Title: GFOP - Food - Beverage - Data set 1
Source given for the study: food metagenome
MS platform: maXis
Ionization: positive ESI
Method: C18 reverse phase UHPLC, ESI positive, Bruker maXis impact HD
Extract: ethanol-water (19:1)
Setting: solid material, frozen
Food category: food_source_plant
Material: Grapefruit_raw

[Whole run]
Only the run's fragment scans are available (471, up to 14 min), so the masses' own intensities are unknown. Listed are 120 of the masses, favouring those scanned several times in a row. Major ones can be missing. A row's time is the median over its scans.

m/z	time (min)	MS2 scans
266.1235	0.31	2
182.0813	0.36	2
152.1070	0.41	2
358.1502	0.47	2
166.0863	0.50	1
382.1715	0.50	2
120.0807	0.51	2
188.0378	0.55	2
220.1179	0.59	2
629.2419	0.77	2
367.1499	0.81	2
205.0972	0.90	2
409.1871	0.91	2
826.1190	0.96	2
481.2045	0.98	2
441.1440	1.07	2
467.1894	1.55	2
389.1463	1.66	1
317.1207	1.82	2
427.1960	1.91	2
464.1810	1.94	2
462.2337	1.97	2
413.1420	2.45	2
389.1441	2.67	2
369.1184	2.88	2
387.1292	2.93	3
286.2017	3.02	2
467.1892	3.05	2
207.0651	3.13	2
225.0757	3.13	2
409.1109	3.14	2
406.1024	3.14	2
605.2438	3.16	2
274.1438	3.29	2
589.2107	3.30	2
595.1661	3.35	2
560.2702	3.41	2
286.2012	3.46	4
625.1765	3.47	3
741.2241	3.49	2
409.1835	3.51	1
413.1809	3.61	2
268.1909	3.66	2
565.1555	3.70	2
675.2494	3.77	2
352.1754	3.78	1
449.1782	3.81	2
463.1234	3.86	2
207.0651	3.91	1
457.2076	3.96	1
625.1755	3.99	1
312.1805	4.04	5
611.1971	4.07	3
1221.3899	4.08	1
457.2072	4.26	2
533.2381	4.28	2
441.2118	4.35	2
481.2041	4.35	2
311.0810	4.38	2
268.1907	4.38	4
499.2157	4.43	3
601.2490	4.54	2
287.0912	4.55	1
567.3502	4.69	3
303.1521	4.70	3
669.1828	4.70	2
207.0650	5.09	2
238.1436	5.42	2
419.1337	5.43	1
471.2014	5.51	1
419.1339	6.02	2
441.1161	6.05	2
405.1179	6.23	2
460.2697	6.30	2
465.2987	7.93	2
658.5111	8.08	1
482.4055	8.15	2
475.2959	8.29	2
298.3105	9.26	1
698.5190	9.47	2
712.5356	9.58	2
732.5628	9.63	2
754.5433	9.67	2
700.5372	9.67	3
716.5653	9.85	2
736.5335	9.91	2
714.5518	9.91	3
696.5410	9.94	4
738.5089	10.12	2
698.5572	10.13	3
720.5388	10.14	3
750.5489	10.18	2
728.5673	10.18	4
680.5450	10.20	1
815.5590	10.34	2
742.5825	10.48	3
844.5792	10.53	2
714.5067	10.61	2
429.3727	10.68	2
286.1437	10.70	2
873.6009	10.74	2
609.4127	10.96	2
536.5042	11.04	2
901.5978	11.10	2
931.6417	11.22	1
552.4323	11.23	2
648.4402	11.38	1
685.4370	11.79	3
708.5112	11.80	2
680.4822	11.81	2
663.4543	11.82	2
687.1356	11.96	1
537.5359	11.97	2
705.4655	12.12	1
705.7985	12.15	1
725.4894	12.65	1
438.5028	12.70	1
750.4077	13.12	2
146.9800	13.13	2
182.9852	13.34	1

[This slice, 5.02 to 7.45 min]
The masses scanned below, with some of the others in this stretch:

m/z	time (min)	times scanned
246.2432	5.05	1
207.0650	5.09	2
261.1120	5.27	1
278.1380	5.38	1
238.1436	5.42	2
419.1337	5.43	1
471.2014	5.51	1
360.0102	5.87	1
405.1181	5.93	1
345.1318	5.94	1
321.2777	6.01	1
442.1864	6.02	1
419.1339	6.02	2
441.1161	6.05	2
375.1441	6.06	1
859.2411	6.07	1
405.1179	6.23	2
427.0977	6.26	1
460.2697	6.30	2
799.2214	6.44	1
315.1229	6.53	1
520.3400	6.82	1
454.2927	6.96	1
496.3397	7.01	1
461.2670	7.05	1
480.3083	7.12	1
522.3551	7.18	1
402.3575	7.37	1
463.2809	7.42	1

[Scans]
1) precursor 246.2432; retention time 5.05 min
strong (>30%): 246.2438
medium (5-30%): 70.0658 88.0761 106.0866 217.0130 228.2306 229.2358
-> Ion formula C14H32NO2+; adduct and structure open.

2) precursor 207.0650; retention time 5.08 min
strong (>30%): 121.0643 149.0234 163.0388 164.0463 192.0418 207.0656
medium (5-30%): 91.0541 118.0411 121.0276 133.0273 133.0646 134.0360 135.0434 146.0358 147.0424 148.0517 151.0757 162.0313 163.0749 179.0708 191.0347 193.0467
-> [M+H]+ of Citropten (C11H10O4); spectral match. c12ccc(=O)oc1cc(OC)cc2OC.
Fragment ions:
- 121.0276 = C7H5O2+ (loss of C4H6O2)
- 121.0643 = C8H9O+ (loss of C3H2O3)
- 133.0646 = C9H9O+ (loss of C2H2O3)
- 135.0434 = C8H7O2+ (loss of C3H4O2)
- 148.0517 = C9H8O2+•
- 149.0234 = C8H5O3+ (loss of C3H6O)
- 151.0757 = C9H11O2+ (loss of C2O2)
- 162.0313 = C9H6O3+•
- 163.0388 = C9H7O3+ (loss of C2H4O)
- 163.0749 = C10H11O2+ (loss of CO2)
- 164.0463 = C9H8O3+•
- 179.0708 = C10H11O3+ (loss of CO)
- 191.0347 = C10H7O4+ (loss of CH4)
- 192.0418 = C10H8O4+•
- 207.0656 = C11H11O4+ (precursor)

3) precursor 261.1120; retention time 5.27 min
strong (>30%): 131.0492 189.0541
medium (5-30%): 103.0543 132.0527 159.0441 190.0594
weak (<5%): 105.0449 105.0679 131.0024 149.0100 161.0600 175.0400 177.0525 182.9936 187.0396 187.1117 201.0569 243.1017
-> Likely formula C15H16O4 ([M+H]+, ion C15H17O4+). Class: Coumarins and derivatives.
Possible structures (probability):
- Meranzin, COc1ccc2ccc(=O)oc2c1CC(O)C(C)(C)O as [M+H-H2O]+ (13%)
- Isomeranzin, COc1ccc2ccc(=O)oc2c1CC(=O)C(C)C as [M+H]+ (9%)
- Meranzin, COc1ccc2ccc(=O)oc2c1CC1OC1(C)C as [M+H]+ (8%)
- not listed (70%)
Fragment ions:
- 103.0543 = C8H7+
- 131.0492 = C9H7O+
- 159.0441 = C10H7O2+
- 189.0541 = C11H9O3+ (loss of C4H8O)

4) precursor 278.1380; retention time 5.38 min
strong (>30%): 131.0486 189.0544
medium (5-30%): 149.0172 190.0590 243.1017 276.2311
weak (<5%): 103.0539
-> Likely formula C15H16O4 ([M+NH4]+, ion C15H20NO4+). Class: Coumarins and derivatives.
Possible structures for C15H16O4 [M+NH4]+ (probability):
- Isomeranzin, COc1ccc2ccc(=O)oc2c1CC(=O)C(C)C (28%)
- Meranzin, COc1ccc2ccc(=O)oc2c1CC1OC1(C)C (7%)
- not listed (65%)
Fragment ions:
- 103.0539 = C8H7+
- 131.0486 = C9H7O+
- 189.0544 = C11H9O3+ (loss of C4H11NO)
- 243.1017 = C15H15O3+ (loss of H2O + NH3)

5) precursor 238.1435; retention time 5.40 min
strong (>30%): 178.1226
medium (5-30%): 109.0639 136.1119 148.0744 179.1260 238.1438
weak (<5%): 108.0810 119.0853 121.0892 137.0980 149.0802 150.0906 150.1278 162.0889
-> Likely formula C13H19NO3 ([M+H]+, ion C13H20NO3+).
Fragment ions:
- 109.0639 = C7H9O+
- 136.1119 = C9H14N+
- 150.1278 = C10H16N+ (loss of C3H4O3)
- 178.1226 = C11H16NO+ (loss of C2H4O2)
- 238.1438 = C13H20NO3+ (precursor)

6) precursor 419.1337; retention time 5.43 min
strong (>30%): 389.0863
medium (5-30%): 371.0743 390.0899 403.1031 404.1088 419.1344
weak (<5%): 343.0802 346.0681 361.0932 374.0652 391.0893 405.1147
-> [M+H]+ of C21H22O9; a weak lead is 7-Hydroxy-3,3',4',5,6,8-hexamethoxyflavone, COc1ccc(-c2oc3c(OC)c(O)c(OC)c(OC)c3c(=O)c2OC)cc1OC or something close to it.
Fragment ions:
- 389.0863 = C19H17O9+ (loss of C2H6)
- 403.1031 = C20H19O9+ (loss of CH4)
- 404.1088 = C20H20O9+•
- 419.1344 = C21H23O9+ (precursor)

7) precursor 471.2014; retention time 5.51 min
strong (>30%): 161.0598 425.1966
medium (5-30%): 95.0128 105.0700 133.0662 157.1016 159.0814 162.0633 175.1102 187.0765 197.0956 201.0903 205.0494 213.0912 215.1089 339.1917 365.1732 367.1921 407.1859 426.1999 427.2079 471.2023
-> Tentative: Limonin (C26H30O8, [M+H]+), CC1(C)OC2CC(=O)OCC23C1CC(=O)C1(C)C3CCC2(C)C(c3ccoc3)OC(=O)C3OC321, or a close isomer.
Fragment ions:
- 95.0128 = C5H3O2+
- 105.0700 = C8H9+
- 157.1016 = C12H13+
- 159.0814 = C11H11O+
- 161.0598 = C10H9O2+
- 197.0956 = C14H13O+
- 201.0903 = C13H13O2+
- 205.0494 = C11H9O4+
- 213.0912 = C14H13O2+
- 407.1859 = C25H27O5+ (loss of CH2O2 + H2O)
- 425.1966 = C25H29O6+ (loss of CH2O2)
- 471.2023 = C26H31O8+ (precursor)

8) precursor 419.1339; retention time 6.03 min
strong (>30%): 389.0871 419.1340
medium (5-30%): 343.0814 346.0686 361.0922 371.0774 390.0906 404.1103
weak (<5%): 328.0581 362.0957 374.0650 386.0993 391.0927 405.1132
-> [M+H]+ of C21H22O9; a weak lead is 7-Hydroxy-3,3',4',5,6,8-hexamethoxyflavone, COc1ccc(-c2oc3c(OC)c(O)c(OC)c(OC)c3c(=O)c2OC)cc1OC or something close to it.
Fragment ions:
- 343.0814 = C18H15O7+ (loss of C3H8O2)
- 361.0922 = C18H17O8+ (loss of C3H6O)
- 371.0774 = C19H15O8+
- 389.0871 = C19H17O9+ (loss of C2H6)
- 404.1103 = C20H20O9+•
- 419.1340 = C21H23O9+ (precursor)

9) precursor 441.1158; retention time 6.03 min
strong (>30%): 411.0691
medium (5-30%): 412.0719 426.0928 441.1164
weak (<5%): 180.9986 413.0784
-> Appears at about the same time as scan 8, and together they fit one molecule, C21H22O9, as [M+H]+ there and [M+Na]+ here. The ion is then C21H22NaO9+.
Possible structures for C21H22O9 [M+Na]+ (probability):
- Natsudaidain, COc1ccc(-c2oc3c(OC)c(OC)c(OC)c(OC)c3c(=O)c2O)cc1OC (16%)
- Gardenin A, COc1cc(-c2cc(=O)c3c(O)c(OC)c(OC)c(OC)c3o2)cc(OC)c1OC (4%)
- COc1ccc(-c2oc3c(OC)c(OC)c(OC)c(O)c3c(=O)c2OC)cc1OC (4%)
- not listed (76%)
Fragment ions:
- 411.0691 = C19H16NaO9+ (loss of C2H6)
- 426.0928 = C20H19NaO9+•
- 441.1164 = C21H22NaO9+ (precursor)

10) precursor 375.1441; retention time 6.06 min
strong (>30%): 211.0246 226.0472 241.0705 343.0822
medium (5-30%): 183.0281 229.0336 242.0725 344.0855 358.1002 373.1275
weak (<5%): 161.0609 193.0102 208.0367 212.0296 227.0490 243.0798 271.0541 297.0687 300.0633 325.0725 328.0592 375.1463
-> Likely formula C20H22O7 ([M+H]+, ion C20H23O7+).
Possible structures for C20H22O7 [M+H]+ (probability):
- 5,6,7,8,4'-Pentamethoxyflavanone, COc1ccc(C2CC(=O)c3c(OC)c(OC)c(OC)c(OC)c3O2)cc1 (31%)
- not listed (69%)
Fragment ions:
- 183.0281 = C8H7O5+
- 211.0246 = C9H7O6+
- 226.0472 = C10H10O6+•
- 229.0336 = C9H9O7+
- 241.0705 = C11H13O6+
- 375.1463 = C20H23O7+ (precursor)

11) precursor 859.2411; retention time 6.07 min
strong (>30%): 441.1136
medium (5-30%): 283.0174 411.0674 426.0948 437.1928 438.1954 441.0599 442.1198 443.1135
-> Elutes with scan 8, and together they fit one molecule, C21H22O9, as [M+H]+ there and [2M+Na]+ here. The ion is then C42H44NaO18+.
Fragment ions:
- 411.0674 = C19H16NaO9+
- 426.0948 = C22H18O9+•
- 437.1928 = C24H30NaO6+
- 441.0599 = C25H13O8+
- 441.1136 = C30H17O4+
- 443.1135 = C26H19O7+

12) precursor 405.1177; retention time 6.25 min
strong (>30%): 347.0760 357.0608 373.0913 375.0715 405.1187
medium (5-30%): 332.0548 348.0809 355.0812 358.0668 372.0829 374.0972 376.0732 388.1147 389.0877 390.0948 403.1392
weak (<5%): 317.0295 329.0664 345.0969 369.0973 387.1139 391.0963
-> Likely formula C20H20O9 ([M+H]+, ion C20H21O9+). Class: Flavonoids.
Fragment ions:
- 329.0664 = C17H13O7+ (loss of C3H8O2)
- 345.0969 = C18H17O7+ (loss of C2H4O2)
- 347.0760 = C17H15O8+ (loss of C3H6O)
- 355.0812 = C19H15O7+
- 357.0608 = C18H13O8+
- 373.0913 = C19H17O8+ (loss of CH4O)
- 375.0715 = C18H15O9+ (loss of C2H6)
- 388.1147 = C20H20O8+•
- 389.0877 = C19H17O9+ (loss of CH4)
- 390.0948 = C19H18O9+•
- 405.1187 = C20H21O9+ (precursor)

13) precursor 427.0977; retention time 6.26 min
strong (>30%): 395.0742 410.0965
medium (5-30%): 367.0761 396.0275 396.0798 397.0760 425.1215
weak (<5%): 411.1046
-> Likely formula C20H20O9 ([M+Na]+, ion C20H20NaO9+).
Fragment ions:
- 395.0742 = C19H16NaO8+ (loss of CH4O)
- 410.0965 = C20H19NaO8+•

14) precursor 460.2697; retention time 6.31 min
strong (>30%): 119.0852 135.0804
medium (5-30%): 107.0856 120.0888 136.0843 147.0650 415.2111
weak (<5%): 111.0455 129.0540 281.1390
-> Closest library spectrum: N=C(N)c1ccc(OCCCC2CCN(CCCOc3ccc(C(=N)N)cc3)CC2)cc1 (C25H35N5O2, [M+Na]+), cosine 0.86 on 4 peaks; too weak to name it. No formula scored well. Small ions: 135.0804 C9H11O+, 119.0852 C9H11+, 107.0856 C8H11+.

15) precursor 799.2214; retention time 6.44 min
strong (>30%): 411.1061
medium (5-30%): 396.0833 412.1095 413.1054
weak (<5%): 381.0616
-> Ion formula C40H40NaO16+; adduct and structure open.
Fragment ions:
- 381.0616 = C20H13O8+
- 396.0833 = C21H16O8+•
- 413.1054 = C16H22NaO11+

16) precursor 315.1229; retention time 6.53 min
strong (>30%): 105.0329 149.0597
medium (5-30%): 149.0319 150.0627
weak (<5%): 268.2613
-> Tentatively Diethylene glycol dibenzoate, O=C(OCCOCCOC(=O)c1ccccc1)c1ccccc1 (C18H18O5, [M+H]+).
Possible structures for C18H18O5 [M+H]+ (probability):
- Diethylene glycol dibenzoate, O=C(OCCOCCOC(=O)c1ccccc1)c1ccccc1 (69%)
- not listed (31%)
Fragment ions:
- 105.0329 = C7H5O+
- 149.0597 = C9H9O2+

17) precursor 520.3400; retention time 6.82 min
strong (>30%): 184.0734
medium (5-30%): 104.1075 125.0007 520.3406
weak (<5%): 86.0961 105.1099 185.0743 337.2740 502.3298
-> Lipid: LPC 18:2 (C26H50NO7P, [M+H]+).
Fragment ions:
- 104.1075 = C5H14NO+
- 125.0007 = C2H6O4P+
- 184.0734 = C5H15NO4P+
- 520.3406 = C26H51NO7P+ (precursor)

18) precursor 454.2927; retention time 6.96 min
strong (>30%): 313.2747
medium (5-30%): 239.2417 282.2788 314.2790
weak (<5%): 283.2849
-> [M+H]+ of LPE 16:0, C21H44NO7P (rule-based lipid annotation).
Fragment ions:
- 282.2788 = C18H36NO+
- 313.2747 = C19H37O3+

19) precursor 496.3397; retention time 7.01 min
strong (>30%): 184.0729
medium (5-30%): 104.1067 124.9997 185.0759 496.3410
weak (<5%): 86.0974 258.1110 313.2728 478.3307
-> LPC 16:0, C24H50NO7P, [M+H]+; lysophosphatidylcholine by its class-specific fragments. The spectrum gives chain length, not branching or attachment site.
Fragment ions:
- 104.1067 = C5H14NO+
- 124.9997 = C2H6O4P+
- 184.0729 = C5H15NO4P+
- 478.3307 = C24H49NO6P+ (loss of H2O)
- 496.3410 = C24H51NO7P+ (precursor)

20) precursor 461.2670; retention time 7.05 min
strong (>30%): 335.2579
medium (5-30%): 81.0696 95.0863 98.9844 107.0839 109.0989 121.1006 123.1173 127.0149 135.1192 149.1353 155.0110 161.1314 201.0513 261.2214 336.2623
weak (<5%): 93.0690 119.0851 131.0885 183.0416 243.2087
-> Likely formula C23H41O7P ([M+H]+, ion C23H42O7P+). Class: Glycerophospholipids.
Possible structures for C23H41O7P [M+H]+ (probability):
- CCC=CCC=CCC=CCCCCCCCC(=O)OCC(O)COP(=O)(O)OCC (44%)
- CCC=CCC=CCC=CCCCCCCCC(=O)OC(CO)COP(=O)(O)OCC (in silico) (4%)
- not listed (52%)
Fragment ions:
- 81.0696 = C6H9+
- 93.0690 = C7H9+
- 95.0863 = C7H11+
- 98.9844 = H4O4P+
- 121.1006 = C9H13+
- 123.1173 = C9H15+
- 127.0149 = C2H8O4P+
- 155.0110 = C3H8O5P+
- 183.0416 = C5H12O5P+
- 201.0513 = C5H14O6P+
- 261.2214 = C18H29O+
- 335.2579 = C21H35O3+

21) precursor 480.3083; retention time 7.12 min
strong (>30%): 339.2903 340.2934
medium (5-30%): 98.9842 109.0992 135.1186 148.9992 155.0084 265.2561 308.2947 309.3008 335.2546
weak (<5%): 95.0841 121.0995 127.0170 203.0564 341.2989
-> Level 3: LPE 18:1 | C23H46NO7P | [M+H]+.
Fragment ions:
- 98.9842 = H4O4P+
- 148.9992 = C4H6O4P+
- 308.2947 = C20H38NO+
- 339.2903 = C21H39O3+

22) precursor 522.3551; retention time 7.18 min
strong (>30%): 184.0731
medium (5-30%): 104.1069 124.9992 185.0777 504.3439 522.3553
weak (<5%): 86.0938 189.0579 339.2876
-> Fragments are those of a lysophosphatidylcholine. Mass fits LPC 18:1, C26H52NO7P, as [M+H]+.
Fragment ions:
- 104.1069 = C5H14NO+
- 124.9992 = C2H6O4P+
- 184.0731 = C5H15NO4P+
- 504.3439 = C26H51NO6P+ (loss of H2O)
- 522.3553 = C26H53NO7P+ (precursor)

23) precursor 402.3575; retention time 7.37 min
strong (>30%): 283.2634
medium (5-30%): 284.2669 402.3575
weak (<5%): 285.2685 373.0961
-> [M]+ of C23H48NO4; probably 2-hexadecanoyloxyethyl-bis(2-hydroxyethyl)-methylazanium, CCCCCCCCCCCCCCCC(=O)OCC[N+](C)(CCO)CCO or a near isomer.
Fragment ions:
- 283.2634 = C18H35O2+
- 402.3575 = C23H48NO4+ (precursor)

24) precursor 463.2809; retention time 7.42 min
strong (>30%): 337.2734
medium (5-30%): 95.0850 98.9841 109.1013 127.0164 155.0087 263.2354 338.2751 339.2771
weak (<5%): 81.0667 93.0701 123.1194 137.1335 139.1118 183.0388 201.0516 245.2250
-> [M+H]+ of C23H43O7P; a weak lead is CCCCCC=CCC=CCCCCCCCC(=O)OCC(O)COP(=O)(O)OCC or something close to it. This scan alone may not settle the call.
Fragment ions:
- 95.0850 = C7H11+
- 98.9841 = H4O4P+
- 109.1013 = C8H13+
- 127.0164 = C2H8O4P+
- 201.0516 = C5H14O6P+
- 337.2734 = C21H37O3+

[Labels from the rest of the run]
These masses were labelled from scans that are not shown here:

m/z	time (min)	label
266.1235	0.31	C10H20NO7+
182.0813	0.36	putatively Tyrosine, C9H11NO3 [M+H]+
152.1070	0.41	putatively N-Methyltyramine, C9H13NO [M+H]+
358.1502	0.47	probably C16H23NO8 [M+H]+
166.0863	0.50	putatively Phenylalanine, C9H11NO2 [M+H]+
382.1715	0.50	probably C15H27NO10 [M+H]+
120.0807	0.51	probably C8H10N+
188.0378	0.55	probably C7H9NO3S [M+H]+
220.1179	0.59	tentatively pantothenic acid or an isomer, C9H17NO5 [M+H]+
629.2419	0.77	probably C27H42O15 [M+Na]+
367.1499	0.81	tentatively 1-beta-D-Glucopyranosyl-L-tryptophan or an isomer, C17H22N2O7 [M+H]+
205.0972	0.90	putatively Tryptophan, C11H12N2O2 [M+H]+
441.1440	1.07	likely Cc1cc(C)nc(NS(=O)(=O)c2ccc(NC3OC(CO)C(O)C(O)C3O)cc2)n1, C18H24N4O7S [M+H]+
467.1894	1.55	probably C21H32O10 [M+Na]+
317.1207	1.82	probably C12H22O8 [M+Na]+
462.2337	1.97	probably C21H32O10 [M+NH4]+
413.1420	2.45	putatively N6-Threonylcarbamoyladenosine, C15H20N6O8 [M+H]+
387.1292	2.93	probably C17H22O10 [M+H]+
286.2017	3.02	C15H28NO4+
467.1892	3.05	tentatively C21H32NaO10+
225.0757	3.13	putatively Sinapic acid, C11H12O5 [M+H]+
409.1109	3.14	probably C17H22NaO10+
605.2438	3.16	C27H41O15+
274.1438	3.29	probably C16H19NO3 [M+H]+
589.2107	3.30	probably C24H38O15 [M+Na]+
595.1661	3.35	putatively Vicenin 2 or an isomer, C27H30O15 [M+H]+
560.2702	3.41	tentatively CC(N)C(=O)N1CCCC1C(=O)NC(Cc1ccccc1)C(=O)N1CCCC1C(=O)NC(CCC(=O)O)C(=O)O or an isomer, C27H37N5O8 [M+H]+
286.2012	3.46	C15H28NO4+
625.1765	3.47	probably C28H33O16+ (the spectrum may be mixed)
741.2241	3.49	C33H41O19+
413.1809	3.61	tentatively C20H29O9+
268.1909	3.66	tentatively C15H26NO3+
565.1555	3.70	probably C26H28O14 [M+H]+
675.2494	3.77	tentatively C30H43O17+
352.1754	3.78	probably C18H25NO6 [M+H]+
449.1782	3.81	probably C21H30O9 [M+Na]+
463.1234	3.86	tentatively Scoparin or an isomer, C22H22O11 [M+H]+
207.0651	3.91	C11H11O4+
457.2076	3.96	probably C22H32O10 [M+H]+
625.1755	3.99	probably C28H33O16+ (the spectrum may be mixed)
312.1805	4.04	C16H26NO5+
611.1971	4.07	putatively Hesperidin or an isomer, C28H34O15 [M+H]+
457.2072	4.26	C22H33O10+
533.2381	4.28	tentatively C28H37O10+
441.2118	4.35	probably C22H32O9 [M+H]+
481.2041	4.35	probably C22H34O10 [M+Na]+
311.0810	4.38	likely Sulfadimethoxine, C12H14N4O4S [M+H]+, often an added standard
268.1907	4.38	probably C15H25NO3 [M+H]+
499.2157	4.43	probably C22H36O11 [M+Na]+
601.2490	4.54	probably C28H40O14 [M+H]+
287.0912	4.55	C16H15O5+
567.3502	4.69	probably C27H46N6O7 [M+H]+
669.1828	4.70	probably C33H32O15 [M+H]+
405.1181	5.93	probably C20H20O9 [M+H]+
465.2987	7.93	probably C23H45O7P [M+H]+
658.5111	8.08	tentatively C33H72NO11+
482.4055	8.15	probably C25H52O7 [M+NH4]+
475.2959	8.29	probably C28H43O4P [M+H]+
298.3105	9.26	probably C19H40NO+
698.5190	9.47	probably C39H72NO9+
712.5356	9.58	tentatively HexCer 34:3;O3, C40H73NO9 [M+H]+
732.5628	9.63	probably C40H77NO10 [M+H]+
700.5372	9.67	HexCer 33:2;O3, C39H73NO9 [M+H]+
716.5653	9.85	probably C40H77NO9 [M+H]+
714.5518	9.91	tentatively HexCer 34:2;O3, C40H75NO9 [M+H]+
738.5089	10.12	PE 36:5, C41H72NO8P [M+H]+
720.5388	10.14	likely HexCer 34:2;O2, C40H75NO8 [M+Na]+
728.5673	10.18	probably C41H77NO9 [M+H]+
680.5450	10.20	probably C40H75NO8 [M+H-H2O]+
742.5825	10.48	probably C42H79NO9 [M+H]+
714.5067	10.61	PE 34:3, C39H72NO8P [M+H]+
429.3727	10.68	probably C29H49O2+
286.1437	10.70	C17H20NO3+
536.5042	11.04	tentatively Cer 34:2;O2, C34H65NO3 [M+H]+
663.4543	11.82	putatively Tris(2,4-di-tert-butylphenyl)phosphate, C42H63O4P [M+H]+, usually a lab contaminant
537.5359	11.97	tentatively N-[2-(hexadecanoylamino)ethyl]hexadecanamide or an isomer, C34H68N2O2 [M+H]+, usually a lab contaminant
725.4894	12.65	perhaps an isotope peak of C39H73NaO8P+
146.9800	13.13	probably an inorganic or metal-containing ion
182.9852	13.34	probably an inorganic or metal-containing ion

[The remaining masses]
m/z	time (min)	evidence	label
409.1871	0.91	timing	probably [2M+H]+ of the molecule that gives 205.0972 (putatively Tryptophan)
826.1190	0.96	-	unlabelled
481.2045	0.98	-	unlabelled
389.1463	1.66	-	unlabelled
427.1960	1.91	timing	probably [M+H-H2O]+ of the molecule that gives 462.2337 (C21H32O10)
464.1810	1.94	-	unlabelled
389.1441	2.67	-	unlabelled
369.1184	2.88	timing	probably [M+H-H2O]+ of the molecule that gives 387.1292 (C17H22O10)
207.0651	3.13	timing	probably [M+H-H2O]+ of the molecule that gives 225.0757 (putatively Sinapic acid)
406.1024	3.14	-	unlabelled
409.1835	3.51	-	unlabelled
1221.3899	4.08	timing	probably [2M+H]+ of the molecule that gives 611.1971 (putatively Hesperidin or an isomer)
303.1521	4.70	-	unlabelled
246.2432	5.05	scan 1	probably C14H32NO2+
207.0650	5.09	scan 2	putatively Citropten, C11H10O4 [M+H]+
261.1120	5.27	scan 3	probably C15H16O4 [M+H]+
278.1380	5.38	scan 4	probably C15H16O4 [M+NH4]+
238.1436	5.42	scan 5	probably C13H19NO3 [M+H]+
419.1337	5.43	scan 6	tentatively 7-Hydroxy-3,3',4',5,6,8-hexamethoxyflavone or an isomer, C21H22O9 [M+H]+
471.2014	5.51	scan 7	tentatively Limonin or an isomer, C26H30O8 [M+H]+
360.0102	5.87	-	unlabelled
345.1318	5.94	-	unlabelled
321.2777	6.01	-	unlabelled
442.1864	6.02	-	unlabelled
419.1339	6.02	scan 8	tentatively 7-Hydroxy-3,3',4',5,6,8-hexamethoxyflavone or an isomer, C21H22O9 [M+H]+
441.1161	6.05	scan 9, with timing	probably [M+Na]+ of the molecule that gives 419.1339 (tentatively 7-Hydroxy-3,3',4',5,6,8-hexamethoxyflavone or an isomer)
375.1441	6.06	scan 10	probably C20H22O7 [M+H]+
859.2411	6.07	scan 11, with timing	probably [2M+Na]+ of the molecule that gives 419.1339 (tentatively 7-Hydroxy-3,3',4',5,6,8-hexamethoxyflavone or an isomer)
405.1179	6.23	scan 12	probably C20H20O9 [M+H]+
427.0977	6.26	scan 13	probably C20H20O9 [M+Na]+
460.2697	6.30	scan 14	unlabelled
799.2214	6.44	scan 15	C40H40NaO16+
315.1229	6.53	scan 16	tentatively Diethylene glycol dibenzoate, C18H18O5 [M+H]+, usually a lab contaminant
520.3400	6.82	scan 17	LPC 18:2, C26H50NO7P [M+H]+
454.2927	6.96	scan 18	LPE 16:0, C21H44NO7P [M+H]+
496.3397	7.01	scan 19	LPC 16:0, C24H50NO7P [M+H]+
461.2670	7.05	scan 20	probably C23H41O7P [M+H]+
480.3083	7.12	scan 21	LPE 18:1, C23H46NO7P [M+H]+
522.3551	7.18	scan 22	LPC 18:1, C26H52NO7P [M+H]+
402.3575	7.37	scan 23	likely 2-hexadecanoyloxyethyl-bis(2-hydroxyethyl)-methylazanium or an isomer, C23H48NO4 [M]+, usually a lab contaminant
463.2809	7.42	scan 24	tentatively CCCCCC=CCC=CCCCCCCCC(=O)OCC(O)COP(=O)(O)OCC or an isomer, C23H43O7P [M+H]+
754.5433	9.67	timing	probably [M+Na]+ of the molecule that gives 732.5628 (C40H77NO10)
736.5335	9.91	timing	probably [M+Na]+ of the molecule that gives 714.5518 (tentatively HexCer 34:2;O3)
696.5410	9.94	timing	probably [M+H-H2O]+ of the molecule that gives 714.5518 (tentatively HexCer 34:2;O3)
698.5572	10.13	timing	probably [M+H]+ of the molecule that gives 720.5388 (likely HexCer 34:2;O2)
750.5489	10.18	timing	probably [M+Na]+ of the molecule that gives 728.5673 (C41H77NO9)
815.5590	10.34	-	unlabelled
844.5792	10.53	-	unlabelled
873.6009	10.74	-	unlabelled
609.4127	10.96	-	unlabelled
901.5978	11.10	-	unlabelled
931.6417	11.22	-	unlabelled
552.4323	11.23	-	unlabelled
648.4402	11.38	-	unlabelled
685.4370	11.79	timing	probably [M+Na]+ of the molecule that gives 663.4543 (putatively Tris(2,4-di-tert-butylphenyl)phosphate), usually a lab contaminant
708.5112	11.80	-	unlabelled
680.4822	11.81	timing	probably [M+NH4]+ of the molecule that gives 663.4543 (putatively Tris(2,4-di-tert-butylphenyl)phosphate), usually a lab contaminant
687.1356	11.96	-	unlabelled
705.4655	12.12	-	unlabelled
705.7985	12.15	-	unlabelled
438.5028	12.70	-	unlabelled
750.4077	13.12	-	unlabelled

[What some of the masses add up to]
- At 0.90 min, 2 masses probably come from one molecule, putatively Tryptophan (C11H12N2O2): 205.0972 [M+H]+ and 409.1871 [2M+H]+.
- At 1.97 min, 2 masses probably come from one molecule, C21H32O10: 462.2337 [M+NH4]+ and 427.1960 [M+H-H2O]+.
- At 2.93 min, 2 masses probably come from one molecule, C17H22O10: 387.1292 [M+H]+ and 369.1184 [M+H-H2O]+.
- At 3.13 min, 2 masses probably come from one molecule, putatively Sinapic acid (C11H12O5): 225.0757 [M+H]+ and 207.0651 [M+H-H2O]+.
- At 4.07 min, 2 masses probably come from one molecule, putatively Hesperidin or an isomer (C28H34O15): 611.1971 [M+H]+ and 1221.3899 [2M+H]+.
- At 6.02 min, 3 masses probably come from one molecule, tentatively 7-Hydroxy-3,3',4',5,6,8-hexamethoxyflavone or an isomer (C21H22O9): 419.1339 [M+H]+, 441.1161 [M+Na]+ and 859.2411 [2M+Na]+.
- At 9.63 min, 2 masses probably come from one molecule, C40H77NO10: 732.5628 [M+H]+ and 754.5433 [M+Na]+.
- At 9.91 min, 3 masses probably come from one molecule, tentatively HexCer 34:2;O3 (C40H75NO9): 714.5518 [M+H]+, 736.5335 [M+Na]+ and 696.5410 [M+H-H2O]+.
- At 10.14 min, 2 masses probably come from one molecule, likely HexCer 34:2;O2 (C40H75NO8): 720.5388 [M+Na]+ and 698.5572 [M+H]+.
- At 10.18 min, 2 masses probably come from one molecule, C41H77NO9: 728.5673 [M+H]+ and 750.5489 [M+Na]+.
- At 11.82 min, 3 masses probably come from one molecule, putatively Tris(2,4-di-tert-butylphenyl)phosphate (C42H63O4P), usually a lab contaminant: 663.4543 [M+H]+, 685.4370 [M+Na]+ and 680.4822 [M+NH4]+.